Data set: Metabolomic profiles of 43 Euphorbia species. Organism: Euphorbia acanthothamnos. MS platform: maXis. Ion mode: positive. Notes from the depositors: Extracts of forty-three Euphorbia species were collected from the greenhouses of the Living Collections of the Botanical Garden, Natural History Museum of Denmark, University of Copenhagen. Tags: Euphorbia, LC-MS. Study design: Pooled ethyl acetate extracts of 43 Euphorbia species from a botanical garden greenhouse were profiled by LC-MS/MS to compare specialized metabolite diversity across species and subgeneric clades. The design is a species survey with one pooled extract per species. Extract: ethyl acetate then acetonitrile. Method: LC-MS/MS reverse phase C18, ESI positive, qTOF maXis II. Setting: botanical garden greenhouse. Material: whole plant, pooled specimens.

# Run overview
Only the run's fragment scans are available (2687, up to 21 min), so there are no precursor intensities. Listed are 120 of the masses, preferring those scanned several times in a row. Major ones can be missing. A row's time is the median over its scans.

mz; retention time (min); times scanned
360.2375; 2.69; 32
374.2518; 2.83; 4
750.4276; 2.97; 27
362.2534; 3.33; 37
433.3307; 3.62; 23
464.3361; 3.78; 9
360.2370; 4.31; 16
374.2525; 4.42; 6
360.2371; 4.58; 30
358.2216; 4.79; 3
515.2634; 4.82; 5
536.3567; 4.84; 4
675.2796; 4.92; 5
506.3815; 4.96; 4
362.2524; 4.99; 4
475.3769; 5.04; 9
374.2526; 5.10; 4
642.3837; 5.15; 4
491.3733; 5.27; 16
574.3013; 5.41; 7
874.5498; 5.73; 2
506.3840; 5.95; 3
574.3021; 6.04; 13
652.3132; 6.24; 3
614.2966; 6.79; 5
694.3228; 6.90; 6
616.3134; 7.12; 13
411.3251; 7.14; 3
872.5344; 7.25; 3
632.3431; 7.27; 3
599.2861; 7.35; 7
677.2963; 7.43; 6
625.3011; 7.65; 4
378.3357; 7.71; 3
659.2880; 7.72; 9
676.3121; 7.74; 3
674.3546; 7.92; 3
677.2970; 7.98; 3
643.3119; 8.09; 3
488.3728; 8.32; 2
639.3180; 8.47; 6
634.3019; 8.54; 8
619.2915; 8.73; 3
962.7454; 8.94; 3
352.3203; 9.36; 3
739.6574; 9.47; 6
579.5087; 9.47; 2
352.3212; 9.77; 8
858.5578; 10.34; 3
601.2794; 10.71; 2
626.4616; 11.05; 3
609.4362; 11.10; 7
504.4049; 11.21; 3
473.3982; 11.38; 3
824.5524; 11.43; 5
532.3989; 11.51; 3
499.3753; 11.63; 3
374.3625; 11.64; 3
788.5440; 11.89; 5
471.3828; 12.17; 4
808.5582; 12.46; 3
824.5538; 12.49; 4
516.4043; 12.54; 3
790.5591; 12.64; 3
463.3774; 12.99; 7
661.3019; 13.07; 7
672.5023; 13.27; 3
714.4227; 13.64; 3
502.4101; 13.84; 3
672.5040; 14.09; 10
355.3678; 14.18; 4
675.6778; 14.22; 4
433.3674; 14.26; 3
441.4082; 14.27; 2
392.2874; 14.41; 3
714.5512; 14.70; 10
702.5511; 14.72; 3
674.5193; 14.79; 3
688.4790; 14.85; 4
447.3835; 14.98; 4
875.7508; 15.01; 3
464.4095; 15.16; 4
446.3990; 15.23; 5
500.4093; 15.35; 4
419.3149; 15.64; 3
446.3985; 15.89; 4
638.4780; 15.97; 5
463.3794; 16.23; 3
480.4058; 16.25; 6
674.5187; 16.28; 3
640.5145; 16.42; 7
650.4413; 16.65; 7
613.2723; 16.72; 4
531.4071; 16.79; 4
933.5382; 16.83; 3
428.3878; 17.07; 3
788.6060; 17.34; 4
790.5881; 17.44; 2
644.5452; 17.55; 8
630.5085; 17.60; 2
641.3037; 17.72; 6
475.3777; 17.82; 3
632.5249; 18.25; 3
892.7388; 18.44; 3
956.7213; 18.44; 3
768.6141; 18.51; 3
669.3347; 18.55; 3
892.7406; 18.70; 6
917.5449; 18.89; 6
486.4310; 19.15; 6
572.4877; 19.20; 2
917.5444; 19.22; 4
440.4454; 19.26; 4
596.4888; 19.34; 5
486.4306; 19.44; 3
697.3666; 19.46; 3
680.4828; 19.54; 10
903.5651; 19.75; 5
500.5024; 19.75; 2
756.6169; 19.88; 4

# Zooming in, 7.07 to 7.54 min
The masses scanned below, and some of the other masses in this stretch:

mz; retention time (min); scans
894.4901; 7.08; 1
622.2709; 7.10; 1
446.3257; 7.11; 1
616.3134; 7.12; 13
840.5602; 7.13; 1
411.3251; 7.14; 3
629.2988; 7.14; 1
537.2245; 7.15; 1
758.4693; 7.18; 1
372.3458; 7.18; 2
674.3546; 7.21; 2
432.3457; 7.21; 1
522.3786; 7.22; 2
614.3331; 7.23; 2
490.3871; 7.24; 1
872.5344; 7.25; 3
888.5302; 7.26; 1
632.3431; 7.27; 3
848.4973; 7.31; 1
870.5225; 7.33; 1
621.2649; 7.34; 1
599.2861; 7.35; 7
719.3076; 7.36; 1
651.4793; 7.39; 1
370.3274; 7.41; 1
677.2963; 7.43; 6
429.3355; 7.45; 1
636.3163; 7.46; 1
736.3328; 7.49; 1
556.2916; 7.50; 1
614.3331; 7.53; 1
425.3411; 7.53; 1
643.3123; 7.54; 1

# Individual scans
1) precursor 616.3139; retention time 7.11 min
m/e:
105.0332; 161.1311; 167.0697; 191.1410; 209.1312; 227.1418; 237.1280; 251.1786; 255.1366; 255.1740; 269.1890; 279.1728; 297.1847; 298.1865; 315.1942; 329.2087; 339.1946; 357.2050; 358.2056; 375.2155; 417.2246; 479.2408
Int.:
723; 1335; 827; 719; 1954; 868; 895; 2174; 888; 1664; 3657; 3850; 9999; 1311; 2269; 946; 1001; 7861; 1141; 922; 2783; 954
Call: C33H46NO10+; most likely C33H42O10 as [M+NH4]+. No structure assigned. Confidence 0.88.
Fragment ions: m/z 105.0332 C7H5O+; m/z 167.0697 C9H11O3+; m/z 191.1410 C13H19O+; m/z 209.1312 C16H17+; m/z 227.1418 C16H19O+; m/z 251.1786 C19H23+; m/z 255.1366 C17H19O2+; m/z 269.1890 C19H25O+; m/z 279.1728 C20H23O+; m/z 315.1942 C20H27O3+; m/z 329.2087 C21H29O3+; m/z 339.1946 C22H27O3+; m/z 357.2050 C22H29O4+; m/z 375.2155 C22H31O5+; m/z 417.2246 C24H33O6+ (C9H13NO4 lost); m/z 479.2408 C29H35O6+ (C4H11NO4 lost)

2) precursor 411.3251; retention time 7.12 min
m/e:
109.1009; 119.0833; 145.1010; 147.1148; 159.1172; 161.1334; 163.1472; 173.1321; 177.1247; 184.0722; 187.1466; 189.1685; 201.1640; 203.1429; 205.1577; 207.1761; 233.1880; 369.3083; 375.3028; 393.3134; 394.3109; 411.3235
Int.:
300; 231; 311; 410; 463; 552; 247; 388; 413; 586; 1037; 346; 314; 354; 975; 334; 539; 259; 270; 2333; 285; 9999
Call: C28H43O2+; most likely C28H42O2 as [M+H]+. No structure assigned. Confidence 0.83.
Fragment ions: m/z 109.1009 C8H13+; m/z 145.1010 C11H13+; m/z 163.1472 C12H19+; m/z 173.1321 C13H17+; m/z 187.1466 C14H19+; m/z 205.1577 C14H21O+; m/z 233.1880 C16H25O+ (C12H18O lost); m/z 375.3028 C28H39+ (2 H2O lost); m/z 393.3134 C28H41O+ (H2O lost); m/z 411.3235 precursor

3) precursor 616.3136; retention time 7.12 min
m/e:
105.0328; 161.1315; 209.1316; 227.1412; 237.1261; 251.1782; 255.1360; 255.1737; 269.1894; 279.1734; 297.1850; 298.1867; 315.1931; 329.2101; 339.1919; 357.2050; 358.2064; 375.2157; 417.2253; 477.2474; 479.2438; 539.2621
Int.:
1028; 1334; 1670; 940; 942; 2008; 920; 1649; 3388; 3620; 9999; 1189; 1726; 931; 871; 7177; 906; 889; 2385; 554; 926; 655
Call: C33H46NO10+; most likely C33H42O10 as [M+NH4]+. No structure assigned. Confidence 0.88.
Fragment ions: m/z 105.0328 C7H5O+; m/z 209.1316 C16H17+; m/z 227.1412 C16H19O+; m/z 237.1261 C17H17O+; m/z 251.1782 C19H23+; m/z 255.1360 C17H19O2+; m/z 255.1737 C18H23O+; m/z 269.1894 C19H25O+; m/z 279.1734 C20H23O+; m/z 315.1931 C20H27O3+; m/z 329.2101 C21H29O3+; m/z 339.1919 C22H27O3+; m/z 357.2050 C22H29O4+; m/z 375.2157 C22H31O5+; m/z 417.2253 C24H33O6+ (C9H13NO4 lost); m/z 539.2621 C31H39O8+ (C2H7NO2 lost)

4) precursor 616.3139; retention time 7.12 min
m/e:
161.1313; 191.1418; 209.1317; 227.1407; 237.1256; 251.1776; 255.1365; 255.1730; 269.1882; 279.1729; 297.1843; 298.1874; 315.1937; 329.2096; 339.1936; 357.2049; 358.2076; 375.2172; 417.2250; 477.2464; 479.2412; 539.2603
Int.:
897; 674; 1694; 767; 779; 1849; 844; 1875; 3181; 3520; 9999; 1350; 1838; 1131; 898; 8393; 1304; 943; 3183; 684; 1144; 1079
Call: C33H46NO10+; most likely C33H42O10 as [M+NH4]+. No structure assigned. Confidence 0.88.
Fragment ions: m/z 191.1418 C13H19O+; m/z 209.1317 C16H17+; m/z 227.1407 C16H19O+; m/z 237.1256 C17H17O+; m/z 251.1776 C19H23+; m/z 255.1365 C17H19O2+; m/z 255.1730 C18H23O+; m/z 269.1882 C19H25O+; m/z 279.1729 C20H23O+; m/z 297.1843 C20H25O2+; m/z 315.1937 C20H27O3+; m/z 329.2096 C21H29O3+; m/z 339.1936 C22H27O3+; m/z 357.2049 C22H29O4+; m/z 417.2250 C24H33O6+ (C9H13NO4 lost); m/z 477.2464 C26H37O8+ (C7H9NO2 lost); m/z 479.2412 C29H35O6+ (C4H11NO4 lost); m/z 539.2603 C31H39O8+ (C2H7NO2 lost)

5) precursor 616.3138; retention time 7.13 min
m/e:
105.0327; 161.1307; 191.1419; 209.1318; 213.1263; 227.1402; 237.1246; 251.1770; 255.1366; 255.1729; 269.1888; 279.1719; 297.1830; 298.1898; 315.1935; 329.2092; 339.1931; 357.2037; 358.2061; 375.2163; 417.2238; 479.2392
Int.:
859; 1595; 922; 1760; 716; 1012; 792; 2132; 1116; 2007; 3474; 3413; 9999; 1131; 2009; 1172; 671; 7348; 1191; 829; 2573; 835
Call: C33H46NO10+; most likely C33H42O10 as [M+NH4]+. No structure assigned. Confidence 0.88.
Fragment ions: m/z 105.0327 C7H5O+; m/z 191.1419 C13H19O+; m/z 209.1318 C16H17+; m/z 213.1263 C15H17O+; m/z 251.1770 C19H23+; m/z 255.1366 C17H19O2+; m/z 255.1729 C18H23O+; m/z 269.1888 C19H25O+; m/z 279.1719 C20H23O+; m/z 297.1830 C20H25O2+; m/z 298.1898 C20H26O2+•; m/z 315.1935 C20H27O3+; m/z 329.2092 C21H29O3+; m/z 339.1931 C22H27O3+; m/z 357.2037 C22H29O4+; m/z 417.2238 C24H33O6+ (C9H13NO4 lost); m/z 479.2392 C29H35O6+ (C4H11NO4 lost)

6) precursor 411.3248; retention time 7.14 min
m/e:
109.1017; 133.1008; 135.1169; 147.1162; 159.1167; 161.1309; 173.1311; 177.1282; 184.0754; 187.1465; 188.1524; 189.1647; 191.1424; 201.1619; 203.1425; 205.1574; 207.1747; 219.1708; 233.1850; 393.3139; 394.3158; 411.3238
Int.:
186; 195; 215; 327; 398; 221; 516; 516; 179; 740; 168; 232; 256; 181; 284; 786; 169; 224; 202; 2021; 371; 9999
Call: C28H43O2+; most likely C28H42O2 as [M+H]+. No structure assigned. Confidence 0.84.
Fragment ions: m/z 133.1008 C10H13+; m/z 135.1169 C10H15+; m/z 147.1162 C11H15+; m/z 159.1167 C12H15+; m/z 173.1311 C13H17+; m/z 187.1465 C14H19+; m/z 191.1424 C13H19O+; m/z 201.1619 C15H21+; m/z 203.1425 C14H19O+; m/z 205.1574 C14H21O+; m/z 393.3139 C28H41O+ (H2O lost); m/z 411.3238 precursor

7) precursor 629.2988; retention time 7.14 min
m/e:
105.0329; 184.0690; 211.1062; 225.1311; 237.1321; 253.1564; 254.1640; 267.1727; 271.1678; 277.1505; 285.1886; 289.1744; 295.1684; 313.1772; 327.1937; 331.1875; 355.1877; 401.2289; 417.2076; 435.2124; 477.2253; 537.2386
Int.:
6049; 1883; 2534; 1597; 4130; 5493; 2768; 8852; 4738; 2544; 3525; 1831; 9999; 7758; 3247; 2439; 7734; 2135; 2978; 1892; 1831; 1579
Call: No confident formula. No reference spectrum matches.

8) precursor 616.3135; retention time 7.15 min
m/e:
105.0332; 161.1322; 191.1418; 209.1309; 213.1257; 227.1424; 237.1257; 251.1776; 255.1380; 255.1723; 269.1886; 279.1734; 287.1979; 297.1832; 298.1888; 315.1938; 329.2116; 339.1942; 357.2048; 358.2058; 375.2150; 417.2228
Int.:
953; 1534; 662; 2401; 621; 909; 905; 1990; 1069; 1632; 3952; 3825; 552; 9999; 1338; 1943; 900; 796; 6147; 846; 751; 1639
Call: C33H46NO10+; most likely C33H42O10 as [M+NH4]+. No structure assigned. Confidence 0.88.
Fragment ions: m/z 105.0332 C7H5O+; m/z 191.1418 C13H19O+; m/z 209.1309 C16H17+; m/z 213.1257 C15H17O+; m/z 227.1424 C16H19O+; m/z 237.1257 C17H17O+; m/z 251.1776 C19H23+; m/z 255.1723 C18H23O+; m/z 269.1886 C19H25O+; m/z 279.1734 C20H23O+; m/z 287.1979 C19H27O2+; m/z 297.1832 C20H25O2+; m/z 315.1938 C20H27O3+; m/z 339.1942 C22H27O3+; m/z 357.2048 C22H29O4+; m/z 375.2150 C22H31O5+; m/z 417.2228 C24H33O6+ (C9H13NO4 lost)

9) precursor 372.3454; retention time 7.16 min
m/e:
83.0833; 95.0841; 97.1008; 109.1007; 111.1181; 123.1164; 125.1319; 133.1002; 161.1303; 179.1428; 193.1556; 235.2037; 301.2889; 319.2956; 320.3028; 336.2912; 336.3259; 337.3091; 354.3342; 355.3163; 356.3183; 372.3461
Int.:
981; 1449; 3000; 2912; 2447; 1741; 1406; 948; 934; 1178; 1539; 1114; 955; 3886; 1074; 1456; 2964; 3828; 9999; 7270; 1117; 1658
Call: Mass differences fit NH3 to 355.3163, H2O to 354.3342. Fragments with one fitting formula: 133.1002 C10H13+, 125.1319 C9H17+, 123.1164 C9H15+, 109.1007 C8H13+, 97.1008 C7H13+. No confident formula. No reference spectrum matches.

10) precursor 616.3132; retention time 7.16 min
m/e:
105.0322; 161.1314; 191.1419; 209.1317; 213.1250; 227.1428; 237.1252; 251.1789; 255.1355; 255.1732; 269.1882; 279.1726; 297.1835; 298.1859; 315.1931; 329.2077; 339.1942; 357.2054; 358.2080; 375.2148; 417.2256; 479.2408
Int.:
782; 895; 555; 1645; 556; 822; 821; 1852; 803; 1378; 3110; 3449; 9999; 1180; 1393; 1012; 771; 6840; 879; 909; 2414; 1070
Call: C33H46NO10+; most likely C33H42O10 as [M+NH4]+. No structure assigned. Confidence 0.88.
Fragment ions: m/z 105.0322 C7H5O+; m/z 191.1419 C13H19O+; m/z 209.1317 C16H17+; m/z 237.1252 C17H17O+; m/z 251.1789 C19H23+; m/z 255.1355 C17H19O2+; m/z 255.1732 C18H23O+; m/z 269.1882 C19H25O+; m/z 279.1726 C20H23O+; m/z 297.1835 C20H25O2+; m/z 315.1931 C20H27O3+; m/z 329.2077 C21H29O3+; m/z 339.1942 C22H27O3+; m/z 357.2054 C22H29O4+; m/z 375.2148 C22H31O5+; m/z 417.2256 C24H33O6+ (C9H13NO4 lost); m/z 479.2408 C29H35O6+ (C4H11NO4 lost)

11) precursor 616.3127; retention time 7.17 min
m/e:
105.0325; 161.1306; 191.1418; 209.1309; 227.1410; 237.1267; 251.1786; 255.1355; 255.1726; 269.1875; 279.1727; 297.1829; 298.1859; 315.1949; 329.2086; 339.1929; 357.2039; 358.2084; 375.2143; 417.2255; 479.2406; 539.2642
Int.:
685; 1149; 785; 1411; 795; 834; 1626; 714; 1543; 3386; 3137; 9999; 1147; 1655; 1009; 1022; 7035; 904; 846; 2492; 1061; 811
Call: C33H46NO10+; most likely C33H42O10 as [M+NH4]+. No structure assigned. Confidence 0.88.
Fragment ions: m/z 105.0325 C7H5O+; m/z 191.1418 C13H19O+; m/z 209.1309 C16H17+; m/z 227.1410 C16H19O+; m/z 237.1267 C17H17O+; m/z 251.1786 C19H23+; m/z 255.1355 C17H19O2+; m/z 255.1726 C18H23O+; m/z 269.1875 C19H25O+; m/z 279.1727 C20H23O+; m/z 297.1829 C20H25O2+; m/z 315.1949 C20H27O3+; m/z 329.2086 C21H29O3+; m/z 339.1929 C22H27O3+; m/z 357.2039 C22H29O4+; m/z 375.2143 C22H31O5+; m/z 417.2255 C24H33O6+ (C9H13NO4 lost); m/z 479.2406 C29H35O6+ (C4H11NO4 lost)

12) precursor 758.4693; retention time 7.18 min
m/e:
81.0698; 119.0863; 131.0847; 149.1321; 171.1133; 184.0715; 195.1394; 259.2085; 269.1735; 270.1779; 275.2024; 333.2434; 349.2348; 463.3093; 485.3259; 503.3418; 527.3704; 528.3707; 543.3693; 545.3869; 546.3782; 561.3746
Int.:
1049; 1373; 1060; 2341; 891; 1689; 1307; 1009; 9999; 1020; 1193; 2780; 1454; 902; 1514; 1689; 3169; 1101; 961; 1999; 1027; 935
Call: Fragments with one fitting formula: 149.1321 C11H17+, 131.0847 C10H11+, 81.0698 C6H9+. No confident formula. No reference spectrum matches.

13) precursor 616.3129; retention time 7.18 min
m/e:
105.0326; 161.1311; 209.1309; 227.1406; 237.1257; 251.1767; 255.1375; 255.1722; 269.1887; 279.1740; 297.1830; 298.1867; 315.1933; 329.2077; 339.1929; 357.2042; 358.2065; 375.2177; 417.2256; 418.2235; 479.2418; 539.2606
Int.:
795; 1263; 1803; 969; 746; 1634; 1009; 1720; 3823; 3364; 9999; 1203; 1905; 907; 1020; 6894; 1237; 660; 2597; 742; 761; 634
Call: C33H46NO10+; most likely C33H42O10 as [M+NH4]+. No structure assigned. Confidence 0.87.
Fragment ions: m/z 105.0326 C7H5O+; m/z 209.1309 C16H17+; m/z 227.1406 C16H19O+; m/z 237.1257 C17H17O+; m/z 251.1767 C19H23+; m/z 255.1375 C17H19O2+; m/z 255.1722 C18H23O+; m/z 269.1887 C19H25O+; m/z 297.1830 C20H25O2+; m/z 315.1933 C20H27O3+; m/z 329.2077 C21H29O3+; m/z 339.1929 C22H27O3+; m/z 357.2042 C22H29O4+; m/z 417.2256 C24H33O6+ (C9H13NO4 lost); m/z 539.2606 C31H39O8+ (C2H7NO2 lost)

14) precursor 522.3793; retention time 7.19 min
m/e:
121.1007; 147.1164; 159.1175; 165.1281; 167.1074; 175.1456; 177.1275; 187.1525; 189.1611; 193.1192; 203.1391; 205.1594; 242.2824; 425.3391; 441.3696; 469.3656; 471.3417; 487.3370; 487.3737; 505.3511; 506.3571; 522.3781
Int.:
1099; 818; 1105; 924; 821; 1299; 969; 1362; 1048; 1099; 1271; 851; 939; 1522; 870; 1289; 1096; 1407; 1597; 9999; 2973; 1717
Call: Best ion formula, uncertain: C30H52NO6+.

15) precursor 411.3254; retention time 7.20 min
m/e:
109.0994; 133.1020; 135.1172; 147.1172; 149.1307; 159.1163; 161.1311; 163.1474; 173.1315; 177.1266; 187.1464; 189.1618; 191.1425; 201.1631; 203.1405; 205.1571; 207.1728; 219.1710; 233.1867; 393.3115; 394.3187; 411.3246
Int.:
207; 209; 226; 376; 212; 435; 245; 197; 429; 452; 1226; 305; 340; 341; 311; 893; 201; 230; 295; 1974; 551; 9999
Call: C28H43O2+; most likely C28H42O2 as [M+H]+. No structure assigned. Confidence 0.85.
Fragment ions: m/z 149.1307 C11H17+; m/z 159.1163 C12H15+; m/z 163.1474 C12H19+; m/z 173.1315 C13H17+; m/z 177.1266 C12H17O+; m/z 187.1464 C14H19+; m/z 189.1618 C14H21+; m/z 191.1425 C13H19O+; m/z 201.1631 C15H21+; m/z 205.1571 C14H21O+; m/z 207.1728 C14H23O+; m/z 393.3115 C28H41O+ (H2O lost); m/z 394.3187 C28H42O+•; m/z 411.3246 precursor

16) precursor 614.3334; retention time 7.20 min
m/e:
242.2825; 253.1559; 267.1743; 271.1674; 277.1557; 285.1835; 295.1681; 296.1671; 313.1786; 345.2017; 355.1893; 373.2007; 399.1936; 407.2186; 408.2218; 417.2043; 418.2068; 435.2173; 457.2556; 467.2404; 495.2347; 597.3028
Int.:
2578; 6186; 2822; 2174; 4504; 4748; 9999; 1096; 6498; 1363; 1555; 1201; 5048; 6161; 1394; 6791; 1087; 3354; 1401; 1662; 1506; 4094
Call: Best ion formula, uncertain: C34H48NO9+. This ion alone may not settle the call. Confidence 0.68.
Fragment ions: m/z 242.2825 C16H36N+; m/z 253.1559 C18H21O+; m/z 271.1674 C18H23O2+; m/z 277.1557 C20H21O+; m/z 285.1835 C19H25O2+; m/z 295.1681 C20H23O2+; m/z 296.1671 C12H26NO7+; m/z 313.1786 C20H25O3+; m/z 355.1893 C22H27O4+; m/z 373.2007 C25H27NO2+•; m/z 407.2186 C26H31O4+; m/z 457.2556 C27H37O6+ (C7H11NO3 lost); m/z 467.2404 C28H35O6+ (C6H13NO3 lost); m/z 495.2347 C29H35O7+ (C5H13NO2 lost); m/z 597.3028 C34H45O9+ (NH3 lost)

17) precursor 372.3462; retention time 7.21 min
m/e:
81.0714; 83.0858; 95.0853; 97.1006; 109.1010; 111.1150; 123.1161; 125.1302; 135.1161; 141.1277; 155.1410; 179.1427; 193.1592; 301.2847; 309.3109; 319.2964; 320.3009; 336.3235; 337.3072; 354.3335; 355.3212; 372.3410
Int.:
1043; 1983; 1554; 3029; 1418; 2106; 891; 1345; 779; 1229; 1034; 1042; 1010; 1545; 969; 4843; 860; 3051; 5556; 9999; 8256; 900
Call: C22H46NO3+; most likely C22H45NO3 as [M+H]+. No structure assigned. Confidence 0.86.
Fragment ions: m/z 83.0858 C6H11+; m/z 95.0853 C7H11+; m/z 97.1006 C7H13+; m/z 109.1010 C8H13+; m/z 123.1161 C9H15+; m/z 135.1161 C10H15+; m/z 179.1427 C12H19O+; m/z 319.2964 C22H39O+ (2 H2O + NH3 lost); m/z 336.3235 C22H42NO+ (2 H2O lost); m/z 337.3072 C22H41O2+ (H2O + NH3 lost); m/z 354.3335 C22H44NO2+ (H2O lost); m/z 372.3410 precursor

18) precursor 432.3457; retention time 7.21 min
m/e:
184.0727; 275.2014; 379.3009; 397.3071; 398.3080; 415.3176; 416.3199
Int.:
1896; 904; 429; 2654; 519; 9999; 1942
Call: Mass differences fit NH3 to 415.3176, H2O + NH3 to 397.3071. Formula candidates: C27H46NO3+, score 0.89. Under C27H46NO3+: peaks explained: 415.3176 C27H43O3+, 397.3071 C27H41O2+. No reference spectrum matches.

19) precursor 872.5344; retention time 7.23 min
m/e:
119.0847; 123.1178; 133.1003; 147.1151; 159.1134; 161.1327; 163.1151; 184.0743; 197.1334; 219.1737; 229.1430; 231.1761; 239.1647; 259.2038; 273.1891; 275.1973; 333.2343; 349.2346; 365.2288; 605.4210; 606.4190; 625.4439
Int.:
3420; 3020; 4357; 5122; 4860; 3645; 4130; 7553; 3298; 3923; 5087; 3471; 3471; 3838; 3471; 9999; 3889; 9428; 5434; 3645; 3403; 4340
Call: Fragments with one fitting formula: 133.1003 C10H13+, 119.0847 C9H11+. No confident formula. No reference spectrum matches.

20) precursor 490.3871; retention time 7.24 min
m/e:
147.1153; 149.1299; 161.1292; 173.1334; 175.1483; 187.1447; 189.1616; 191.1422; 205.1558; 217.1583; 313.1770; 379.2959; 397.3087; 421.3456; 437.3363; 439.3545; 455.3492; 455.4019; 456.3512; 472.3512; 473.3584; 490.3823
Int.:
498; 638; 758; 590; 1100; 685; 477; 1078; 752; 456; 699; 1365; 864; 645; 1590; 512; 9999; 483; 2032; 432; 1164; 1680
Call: C30H52NO4+; most likely C30H48O4 as [M+NH4]+. No structure assigned. Confidence 0.97. Likely class: Prenol lipids.
Fragment ions: m/z 147.1153 C11H15+; m/z 189.1616 C14H21+; m/z 191.1422 C13H19O+; m/z 379.2959 C27H39O+; m/z 397.3087 C27H41O2+; m/z 455.3492 C30H47O3+ (H2O + NH3 lost); m/z 473.3584 C30H49O4+ (NH3 lost); m/z 490.3823 precursor

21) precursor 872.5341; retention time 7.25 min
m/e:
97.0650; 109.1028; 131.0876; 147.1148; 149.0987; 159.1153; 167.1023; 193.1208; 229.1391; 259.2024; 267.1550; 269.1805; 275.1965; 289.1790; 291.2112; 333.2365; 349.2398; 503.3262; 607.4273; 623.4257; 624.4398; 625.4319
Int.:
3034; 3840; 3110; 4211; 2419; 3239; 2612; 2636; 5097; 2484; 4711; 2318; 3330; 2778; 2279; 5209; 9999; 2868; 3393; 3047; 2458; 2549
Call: Best ion formula, uncertain: C45H78NO15+. A better scan would help confirm this.

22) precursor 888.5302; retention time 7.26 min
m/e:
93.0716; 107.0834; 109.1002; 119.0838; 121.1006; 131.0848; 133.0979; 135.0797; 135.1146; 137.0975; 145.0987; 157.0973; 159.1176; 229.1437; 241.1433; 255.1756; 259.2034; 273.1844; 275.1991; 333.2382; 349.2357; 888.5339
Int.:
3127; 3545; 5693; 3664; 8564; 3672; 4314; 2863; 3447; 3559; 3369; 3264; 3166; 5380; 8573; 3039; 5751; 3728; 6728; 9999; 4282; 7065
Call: Fragments with one fitting formula: 135.0797 C9H11O+, 131.0848 C10H11+, 109.1002 C8H13+. No confident formula. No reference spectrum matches.

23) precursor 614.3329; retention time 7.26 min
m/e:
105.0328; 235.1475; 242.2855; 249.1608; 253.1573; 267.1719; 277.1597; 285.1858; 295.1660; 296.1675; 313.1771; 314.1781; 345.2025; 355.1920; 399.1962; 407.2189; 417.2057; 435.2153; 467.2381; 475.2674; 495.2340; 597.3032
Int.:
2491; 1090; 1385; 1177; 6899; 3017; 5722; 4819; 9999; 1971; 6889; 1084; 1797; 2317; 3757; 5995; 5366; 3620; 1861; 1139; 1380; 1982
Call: Best ion formula, uncertain: C34H48NO9+. This ion alone may not settle the call.

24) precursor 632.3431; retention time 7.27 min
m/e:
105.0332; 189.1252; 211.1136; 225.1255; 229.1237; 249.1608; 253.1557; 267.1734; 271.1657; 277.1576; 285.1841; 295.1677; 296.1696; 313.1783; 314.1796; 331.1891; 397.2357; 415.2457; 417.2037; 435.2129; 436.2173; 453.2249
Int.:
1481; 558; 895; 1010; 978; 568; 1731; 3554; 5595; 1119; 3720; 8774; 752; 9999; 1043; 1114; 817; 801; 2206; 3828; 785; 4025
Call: C34H50NO10+; most likely C34H46O10 as [M+NH4]+. No structure assigned. Confidence 0.98.
Fragment ions: m/z 105.0332 C7H5O+; m/z 225.1255 C16H17O+; m/z 267.1734 C19H23O+; m/z 277.1576 C20H21O+; m/z 285.1841 C19H25O2+; m/z 295.1677 C20H23O2+; m/z 313.1783 C20H25O3+; m/z 331.1891 C20H27O4+; m/z 397.2357 C25H33O4+; m/z 415.2457 C25H35O5+; m/z 453.2249 C27H33O6+ (C7H17NO4 lost)

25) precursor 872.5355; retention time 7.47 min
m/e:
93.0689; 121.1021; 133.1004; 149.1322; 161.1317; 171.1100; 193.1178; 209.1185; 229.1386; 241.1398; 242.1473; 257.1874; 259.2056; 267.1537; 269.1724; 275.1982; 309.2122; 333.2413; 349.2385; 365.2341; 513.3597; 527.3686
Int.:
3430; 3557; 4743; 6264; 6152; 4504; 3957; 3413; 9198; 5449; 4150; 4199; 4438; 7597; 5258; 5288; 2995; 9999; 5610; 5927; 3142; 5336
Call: Best ion formula, uncertain: C45H78NO15+.

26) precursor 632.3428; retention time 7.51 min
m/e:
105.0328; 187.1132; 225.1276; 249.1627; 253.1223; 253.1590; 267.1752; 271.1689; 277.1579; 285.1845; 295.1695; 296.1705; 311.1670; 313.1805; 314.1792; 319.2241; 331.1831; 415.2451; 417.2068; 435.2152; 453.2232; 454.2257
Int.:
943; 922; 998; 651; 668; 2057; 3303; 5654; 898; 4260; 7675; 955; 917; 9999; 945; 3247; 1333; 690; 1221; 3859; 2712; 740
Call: Best ion formula, uncertain: C34H50NO10+. This spectrum alone may not be enough to confirm it.

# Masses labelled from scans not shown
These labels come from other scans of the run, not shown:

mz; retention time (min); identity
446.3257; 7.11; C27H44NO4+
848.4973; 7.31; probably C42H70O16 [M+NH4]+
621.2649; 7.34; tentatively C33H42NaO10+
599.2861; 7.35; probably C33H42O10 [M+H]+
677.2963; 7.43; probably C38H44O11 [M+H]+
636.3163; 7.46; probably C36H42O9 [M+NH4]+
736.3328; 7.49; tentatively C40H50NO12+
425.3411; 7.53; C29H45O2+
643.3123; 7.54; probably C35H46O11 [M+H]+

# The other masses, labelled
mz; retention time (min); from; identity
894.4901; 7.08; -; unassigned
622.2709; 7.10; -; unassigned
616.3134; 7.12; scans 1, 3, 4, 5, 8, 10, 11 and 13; probably C33H42O10 [M+NH4]+
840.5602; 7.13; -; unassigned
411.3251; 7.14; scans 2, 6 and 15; probably C28H42O2 [M+H]+
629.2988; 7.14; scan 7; unassigned
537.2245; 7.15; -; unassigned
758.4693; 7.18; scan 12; unassigned
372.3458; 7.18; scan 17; probably C22H45NO3 [M+H]+
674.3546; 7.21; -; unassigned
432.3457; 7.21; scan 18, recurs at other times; unassigned (perhaps background, or a peak's tail)
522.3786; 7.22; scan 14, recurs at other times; tentatively C30H52NO6+ (perhaps background, or a peak's tail)
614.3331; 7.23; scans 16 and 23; tentatively C34H48NO9+
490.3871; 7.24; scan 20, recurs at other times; probably C30H48O4 [M+NH4]+ (perhaps background, or a peak's tail)
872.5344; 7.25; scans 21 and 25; tentatively C45H78NO15+
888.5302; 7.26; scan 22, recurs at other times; unassigned (perhaps background, or a peak's tail)
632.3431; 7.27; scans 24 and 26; probably C34H46O10 [M+NH4]+
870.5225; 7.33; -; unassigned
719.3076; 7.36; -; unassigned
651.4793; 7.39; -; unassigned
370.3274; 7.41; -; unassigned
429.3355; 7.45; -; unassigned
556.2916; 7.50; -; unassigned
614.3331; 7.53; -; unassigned